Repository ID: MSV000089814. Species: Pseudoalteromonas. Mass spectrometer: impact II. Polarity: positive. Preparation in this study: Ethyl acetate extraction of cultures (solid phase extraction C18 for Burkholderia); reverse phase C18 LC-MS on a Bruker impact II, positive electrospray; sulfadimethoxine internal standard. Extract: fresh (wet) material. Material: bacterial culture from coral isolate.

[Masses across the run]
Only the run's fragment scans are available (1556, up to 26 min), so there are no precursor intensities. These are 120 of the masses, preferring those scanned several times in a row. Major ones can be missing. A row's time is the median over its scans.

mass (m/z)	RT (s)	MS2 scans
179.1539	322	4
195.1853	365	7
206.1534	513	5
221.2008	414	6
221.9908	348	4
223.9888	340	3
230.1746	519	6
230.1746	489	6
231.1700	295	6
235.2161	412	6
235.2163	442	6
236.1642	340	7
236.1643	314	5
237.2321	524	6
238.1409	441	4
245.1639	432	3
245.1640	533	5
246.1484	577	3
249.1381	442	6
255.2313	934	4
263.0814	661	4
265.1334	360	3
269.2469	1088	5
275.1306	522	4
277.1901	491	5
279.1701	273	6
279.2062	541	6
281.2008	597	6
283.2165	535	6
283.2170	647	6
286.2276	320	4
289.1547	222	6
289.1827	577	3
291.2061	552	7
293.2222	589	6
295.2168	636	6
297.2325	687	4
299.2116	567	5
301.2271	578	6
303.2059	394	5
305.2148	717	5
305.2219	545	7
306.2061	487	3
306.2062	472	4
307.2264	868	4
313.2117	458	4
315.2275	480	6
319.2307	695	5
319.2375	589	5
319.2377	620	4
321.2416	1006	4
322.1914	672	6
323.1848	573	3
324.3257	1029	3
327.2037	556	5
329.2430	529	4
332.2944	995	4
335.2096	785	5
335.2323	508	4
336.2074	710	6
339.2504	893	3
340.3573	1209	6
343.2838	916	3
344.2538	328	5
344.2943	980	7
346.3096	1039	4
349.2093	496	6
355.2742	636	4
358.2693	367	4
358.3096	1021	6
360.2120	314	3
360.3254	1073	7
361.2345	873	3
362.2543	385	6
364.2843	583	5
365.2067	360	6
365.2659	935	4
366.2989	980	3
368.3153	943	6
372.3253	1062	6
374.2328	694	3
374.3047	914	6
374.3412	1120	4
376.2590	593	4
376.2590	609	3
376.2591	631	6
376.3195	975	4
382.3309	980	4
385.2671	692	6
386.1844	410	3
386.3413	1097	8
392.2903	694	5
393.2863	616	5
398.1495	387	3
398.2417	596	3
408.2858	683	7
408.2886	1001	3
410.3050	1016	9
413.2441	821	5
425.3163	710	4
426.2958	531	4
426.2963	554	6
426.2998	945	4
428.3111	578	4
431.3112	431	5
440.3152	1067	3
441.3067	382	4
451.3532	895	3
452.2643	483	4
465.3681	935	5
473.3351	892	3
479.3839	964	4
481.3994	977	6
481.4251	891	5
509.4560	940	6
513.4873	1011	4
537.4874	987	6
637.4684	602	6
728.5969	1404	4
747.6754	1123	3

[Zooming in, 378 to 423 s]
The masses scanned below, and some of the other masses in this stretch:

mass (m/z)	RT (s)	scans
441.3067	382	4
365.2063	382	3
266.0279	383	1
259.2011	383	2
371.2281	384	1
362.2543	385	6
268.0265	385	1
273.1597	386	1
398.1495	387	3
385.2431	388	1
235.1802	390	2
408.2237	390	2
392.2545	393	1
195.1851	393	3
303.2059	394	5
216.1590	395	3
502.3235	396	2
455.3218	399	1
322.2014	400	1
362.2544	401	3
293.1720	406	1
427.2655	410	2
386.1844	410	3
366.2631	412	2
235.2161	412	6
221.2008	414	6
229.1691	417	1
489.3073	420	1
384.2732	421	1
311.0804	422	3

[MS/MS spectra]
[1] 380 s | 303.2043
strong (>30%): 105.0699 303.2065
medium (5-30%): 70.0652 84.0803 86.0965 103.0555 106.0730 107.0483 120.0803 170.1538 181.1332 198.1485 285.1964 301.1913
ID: C18H27N2O2+; most likely C18H26N2O2 as [M+H]+. No structure assigned. Confidence 0.82.

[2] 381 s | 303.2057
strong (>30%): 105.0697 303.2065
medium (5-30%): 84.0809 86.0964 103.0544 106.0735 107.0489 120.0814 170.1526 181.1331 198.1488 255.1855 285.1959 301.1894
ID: Assigned ions: 285.1959 C18H25N2O+, 198.1488 C11H20NO2+, 120.0814 C8H10N+, 107.0489 C7H7O+, 105.0697 C8H9+, 86.0964 C5H12N+. C18H27N2O2+; most likely C18H26N2O2 as [M+H]+. No structure assigned. Confidence 0.82.

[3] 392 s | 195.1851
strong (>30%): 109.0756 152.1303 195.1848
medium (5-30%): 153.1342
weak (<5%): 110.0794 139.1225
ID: The ion is C12H23N2+. Confidence 1.00. Likely class: Azoles.

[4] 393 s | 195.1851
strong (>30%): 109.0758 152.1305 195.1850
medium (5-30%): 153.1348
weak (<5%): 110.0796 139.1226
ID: The ion is C12H23N2+. Confidence 1.00. Likely class: Azoles.

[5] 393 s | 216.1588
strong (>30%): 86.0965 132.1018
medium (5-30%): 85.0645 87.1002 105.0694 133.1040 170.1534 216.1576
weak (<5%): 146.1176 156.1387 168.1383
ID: Assigned product ions: 170.1534 C10H20NO+, 132.1018 C6H14NO2+, 86.0965 C5H12N+, 85.0645 C5H9O+. C11H22NO3+; most likely C11H21NO3 as [M+H]+. No structure assigned. Confidence 1.00. Likely class: Carboxylic acids and derivatives.
Ranked candidates for C11H21NO3 [M+H]+:
  4-methyl-2-(3-methylbutanoylamino)pentanoic acid, CC(C)CC(=O)NC(CC(C)C)C(=O)O (in silico) (5%)
  4-methyl-2-(2-methylbutanoylamino)pentanoic acid, CCC(C)C(=O)NC(CC(C)C)C(=O)O (5%)
  other (90%)

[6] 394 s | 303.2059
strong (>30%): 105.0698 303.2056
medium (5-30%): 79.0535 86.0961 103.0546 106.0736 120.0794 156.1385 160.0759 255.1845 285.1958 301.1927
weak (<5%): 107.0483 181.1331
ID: C18H27N2O2+; most likely C18H26N2O2 as [M+H]+. No structure assigned. Confidence 0.82.

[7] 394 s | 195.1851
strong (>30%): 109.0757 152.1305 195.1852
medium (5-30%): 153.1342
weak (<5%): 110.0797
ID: The ion is C12H23N2+. Confidence 1.00. Likely class: Azoles.

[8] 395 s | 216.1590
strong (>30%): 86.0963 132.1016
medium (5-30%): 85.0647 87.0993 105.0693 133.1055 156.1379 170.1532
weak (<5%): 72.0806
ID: Peaks explained: 132.1016 C6H14NO2+, 86.0963 C5H12N+. C11H22NO3+; most likely C11H21NO3 as [M+H]+. No structure assigned. Confidence 0.99. Likely class: Carboxylic acids and derivatives.
Ranked candidates for C11H21NO3 [M+H]+:
  4-methyl-2-(3-methylbutanoylamino)pentanoic acid, CC(C)CC(=O)NC(CC(C)C)C(=O)O (in silico) (5%)
  4-methyl-2-(2-methylbutanoylamino)pentanoic acid, CCC(C)C(=O)NC(CC(C)C)C(=O)O (5%)
  other (90%)

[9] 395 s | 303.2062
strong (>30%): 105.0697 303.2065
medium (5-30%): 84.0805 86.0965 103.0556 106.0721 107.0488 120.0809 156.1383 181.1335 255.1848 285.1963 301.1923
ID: Assigned product ions: 285.1963 C18H25N2O+, 105.0697 C8H9+. C18H27N2O2+; most likely C18H26N2O2 as [M+H]+. No structure assigned. Confidence 0.83.

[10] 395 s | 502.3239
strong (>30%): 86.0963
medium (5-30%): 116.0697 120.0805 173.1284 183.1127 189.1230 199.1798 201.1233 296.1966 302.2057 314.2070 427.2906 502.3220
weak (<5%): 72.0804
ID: C23H44N5O7+; most likely C23H43N5O7 as [M+H]+. No structure assigned. Confidence 0.99. Likely class: Polypeptides.

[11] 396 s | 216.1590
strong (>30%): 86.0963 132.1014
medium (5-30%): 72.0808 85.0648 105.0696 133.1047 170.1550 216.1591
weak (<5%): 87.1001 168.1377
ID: Assigned product ions: 132.1014 C6H14NO2+, 86.0963 C5H12N+. C11H22NO3+; most likely C11H21NO3 as [M+H]+. No structure assigned. Confidence 0.99. Likely class: Carboxylic acids and derivatives.
Ranked candidates for C11H21NO3 [M+H]+:
  4-methyl-2-(3-methylbutanoylamino)pentanoic acid, CC(C)CC(=O)NC(CC(C)C)C(=O)O (in silico) (5%)
  4-methyl-2-(2-methylbutanoylamino)pentanoic acid, CCC(C)C(=O)NC(CC(C)C)C(=O)O (5%)
  other (90%)

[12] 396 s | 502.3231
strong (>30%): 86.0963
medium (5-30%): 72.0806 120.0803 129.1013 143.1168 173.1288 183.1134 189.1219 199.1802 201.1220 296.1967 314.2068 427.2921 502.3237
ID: C23H44N5O7+; most likely C23H43N5O7 as [M+H]+. No structure assigned. Confidence 0.99. Likely class: Polypeptides.

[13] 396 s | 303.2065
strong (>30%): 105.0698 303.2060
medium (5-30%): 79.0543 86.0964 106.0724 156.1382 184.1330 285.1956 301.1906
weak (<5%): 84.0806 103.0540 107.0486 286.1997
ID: Neutral losses: H2O to 285.1956. C18H27N2O2+; most likely C18H26N2O2 as [M+H]+. No structure assigned. Confidence 0.83.

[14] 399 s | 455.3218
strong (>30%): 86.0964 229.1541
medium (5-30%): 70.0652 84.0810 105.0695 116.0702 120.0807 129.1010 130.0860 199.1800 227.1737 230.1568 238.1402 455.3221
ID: Assigned ions: 238.1402 C8H20N3O5+, 229.1541 C11H21N2O3+, 86.0964 C5H12N+. The ion is C23H43N4O5+. Confidence 1.00. Likely class: Polypeptides.

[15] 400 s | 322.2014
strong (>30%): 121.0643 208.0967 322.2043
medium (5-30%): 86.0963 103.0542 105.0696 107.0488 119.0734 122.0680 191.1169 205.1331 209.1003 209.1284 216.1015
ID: Formula candidates: C18H28NO4+ 0.69. If C18H28NO4+: assigned product ions: 208.0967 C11H14NO3+, 121.0643 C8H9O+, 107.0488 C7H7O+, 105.0696 C8H9+.

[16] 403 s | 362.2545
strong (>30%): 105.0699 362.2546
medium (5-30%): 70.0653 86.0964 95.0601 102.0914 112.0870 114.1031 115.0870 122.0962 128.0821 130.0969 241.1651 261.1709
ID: C19H32N5O2+; most likely C19H31N5O2 as [M+H]+. No structure assigned. Confidence 0.94. Likely class: Carboxylic acids and derivatives.

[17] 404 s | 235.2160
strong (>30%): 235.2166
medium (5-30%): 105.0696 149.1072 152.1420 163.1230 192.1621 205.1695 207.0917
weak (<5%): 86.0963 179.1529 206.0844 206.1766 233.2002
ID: Fragments: 163.1230 C10H15N2+, 149.1072 C9H13N2+. C15H27N2+; most likely C15H26N2 as [M+H]+. No structure assigned. Confidence 0.98.

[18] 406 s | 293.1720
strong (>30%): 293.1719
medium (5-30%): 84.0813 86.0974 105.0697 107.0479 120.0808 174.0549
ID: By mass alone: 120.0808 C8H10N+, 84.0813 C5H10N+. Possible markers: 120.0808 (phenylalanine immonium), 84.0813 (lysine or pipecolate immonium).

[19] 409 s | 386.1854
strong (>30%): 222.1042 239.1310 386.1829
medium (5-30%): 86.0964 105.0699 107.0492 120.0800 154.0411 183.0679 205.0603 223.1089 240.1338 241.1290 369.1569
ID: By mass alone: 120.0800 C8H10N+, 107.0492 C7H7O+, 105.0699 C8H9+, 86.0964 C5H12N+. Possible markers: 86.0964 (leucine or isoleucine immonium).

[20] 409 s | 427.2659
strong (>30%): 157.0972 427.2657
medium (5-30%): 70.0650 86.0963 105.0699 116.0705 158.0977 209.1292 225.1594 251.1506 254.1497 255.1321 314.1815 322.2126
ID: By mass alone: 157.0972 C7H13N2O2+, 116.0705 C5H10NO2+, 105.0699 C8H9+, 86.0963 C5H12N+, 70.0650 C4H8N+. Possible markers: 86.0963 (leucine or isoleucine immonium).

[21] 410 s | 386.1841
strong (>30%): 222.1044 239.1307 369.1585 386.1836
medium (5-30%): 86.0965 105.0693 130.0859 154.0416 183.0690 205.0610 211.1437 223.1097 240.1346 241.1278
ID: Neutral losses: NH3 to 369.1585. By mass alone: 130.0859 C6H12NO2+, 105.0693 C8H9+, 86.0965 C5H12N+. Possible markers: 86.0965 (leucine or isoleucine immonium).

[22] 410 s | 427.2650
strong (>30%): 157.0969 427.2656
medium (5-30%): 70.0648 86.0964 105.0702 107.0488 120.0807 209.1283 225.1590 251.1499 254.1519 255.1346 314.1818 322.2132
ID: By mass alone: 157.0969 C7H13N2O2+, 120.0807 C8H10N+, 105.0702 C8H9+, 86.0964 C5H12N+, 70.0648 C4H8N+. Possible markers: 86.0964 (leucine or isoleucine immonium), 70.0648 (proline immonium). Formula candidates: C18H39N2O9+ 0.09.

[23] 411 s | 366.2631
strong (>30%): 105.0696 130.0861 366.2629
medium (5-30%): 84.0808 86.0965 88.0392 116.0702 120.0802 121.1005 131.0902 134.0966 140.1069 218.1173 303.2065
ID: Fragment formulas: 130.0861 C6H12NO2+, 120.0802 C8H10N+, 105.0696 C8H9+, 88.0392 C3H6NO2+, 86.0965 C5H12N+, 84.0808 C5H10N+. Tentative composition C21H36NO4+. Confidence 0.63.

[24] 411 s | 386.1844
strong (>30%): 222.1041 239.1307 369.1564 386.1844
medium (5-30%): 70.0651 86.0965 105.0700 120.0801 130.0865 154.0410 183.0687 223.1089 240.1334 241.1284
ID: By mass alone: 130.0865 C6H12NO2+, 120.0801 C8H10N+, 105.0700 C8H9+, 86.0965 C5H12N+, 70.0651 C4H8N+. Possible markers: 86.0965 (leucine or isoleucine immonium).

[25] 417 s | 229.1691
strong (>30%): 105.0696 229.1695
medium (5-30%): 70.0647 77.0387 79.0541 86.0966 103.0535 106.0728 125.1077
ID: The ion is C15H21N2+. Confidence 0.94.
Ranked candidates for C15H20N2 [M+H]+:
  4-methyl-1-(2-phenylethyl)piperidine-4-carbonitrile, CC1(C#N)CCN(CCc2ccccc2)CC1 (16%)
  2-[1-(2-phenylethyl)piperidin-4-yl]acetonitrile, N#CCC1CCN(CCc2ccccc2)CC1 (7%)
  other (77%)

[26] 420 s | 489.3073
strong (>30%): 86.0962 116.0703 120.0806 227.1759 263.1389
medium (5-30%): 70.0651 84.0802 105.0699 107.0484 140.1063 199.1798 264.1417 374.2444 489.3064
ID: By mass alone: 120.0806 C8H10N+, 116.0703 C5H10NO2+, 105.0699 C8H9+, 86.0962 C5H12N+, 70.0651 C4H8N+. Possible markers: 120.0806 (phenylalanine immonium), 86.0962 (leucine or isoleucine immonium).

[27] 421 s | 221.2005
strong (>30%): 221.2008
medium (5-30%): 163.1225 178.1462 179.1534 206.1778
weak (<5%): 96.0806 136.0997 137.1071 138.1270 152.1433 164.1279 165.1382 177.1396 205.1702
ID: C14H25N2+; most likely C14H24N2 as [M+H]+. No structure assigned. Confidence 0.96.
Ranked candidates for C14H24N2 [M+H]+:
  2,5-dimethyl-3,6-bis(2-methylpropyl)pyrazine, Cc1nc(CC(C)C)c(C)nc1CC(C)C (8%)
  2-methyl-3,5,6-tri(propan-2-yl)pyrazine, Cc1nc(C(C)C)c(C(C)C)nc1C(C)C (4%)
  other (88%)

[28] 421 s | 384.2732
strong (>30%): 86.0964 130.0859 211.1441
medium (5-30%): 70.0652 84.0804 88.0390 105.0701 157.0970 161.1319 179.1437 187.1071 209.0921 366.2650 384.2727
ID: The ion is C21H38NO5+. Confidence 0.99. Likely class: Carboxylic acids and derivatives.

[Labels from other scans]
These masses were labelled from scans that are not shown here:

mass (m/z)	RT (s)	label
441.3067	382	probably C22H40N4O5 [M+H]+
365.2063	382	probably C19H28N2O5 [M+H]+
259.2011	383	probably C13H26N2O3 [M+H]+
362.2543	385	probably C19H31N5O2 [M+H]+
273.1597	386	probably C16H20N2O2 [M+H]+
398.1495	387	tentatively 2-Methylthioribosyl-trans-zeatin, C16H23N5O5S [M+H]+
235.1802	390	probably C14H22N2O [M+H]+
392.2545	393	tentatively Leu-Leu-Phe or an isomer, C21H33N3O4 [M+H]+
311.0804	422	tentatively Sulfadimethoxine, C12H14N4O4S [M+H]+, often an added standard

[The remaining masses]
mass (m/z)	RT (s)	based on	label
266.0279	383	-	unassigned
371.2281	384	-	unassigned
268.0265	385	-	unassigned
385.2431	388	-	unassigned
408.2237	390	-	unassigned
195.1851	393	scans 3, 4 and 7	C12H23N2+
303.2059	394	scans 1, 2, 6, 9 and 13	probably C18H26N2O2 [M+H]+
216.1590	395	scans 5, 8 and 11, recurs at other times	probably C11H21NO3 [M+H]+ (perhaps background, or a peak's tail)
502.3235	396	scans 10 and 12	probably C23H43N5O7 [M+H]+
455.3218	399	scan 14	C23H43N4O5+
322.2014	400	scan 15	unassigned
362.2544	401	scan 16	probably C19H31N5O2 [M+H]+
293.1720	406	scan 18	unassigned
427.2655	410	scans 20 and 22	unassigned
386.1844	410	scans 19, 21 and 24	unassigned
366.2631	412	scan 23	tentatively C21H36NO4+
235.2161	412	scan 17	probably C15H26N2 [M+H]+
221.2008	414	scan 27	probably C14H24N2 [M+H]+
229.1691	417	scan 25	C15H21N2+
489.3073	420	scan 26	unassigned
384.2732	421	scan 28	C21H38NO5+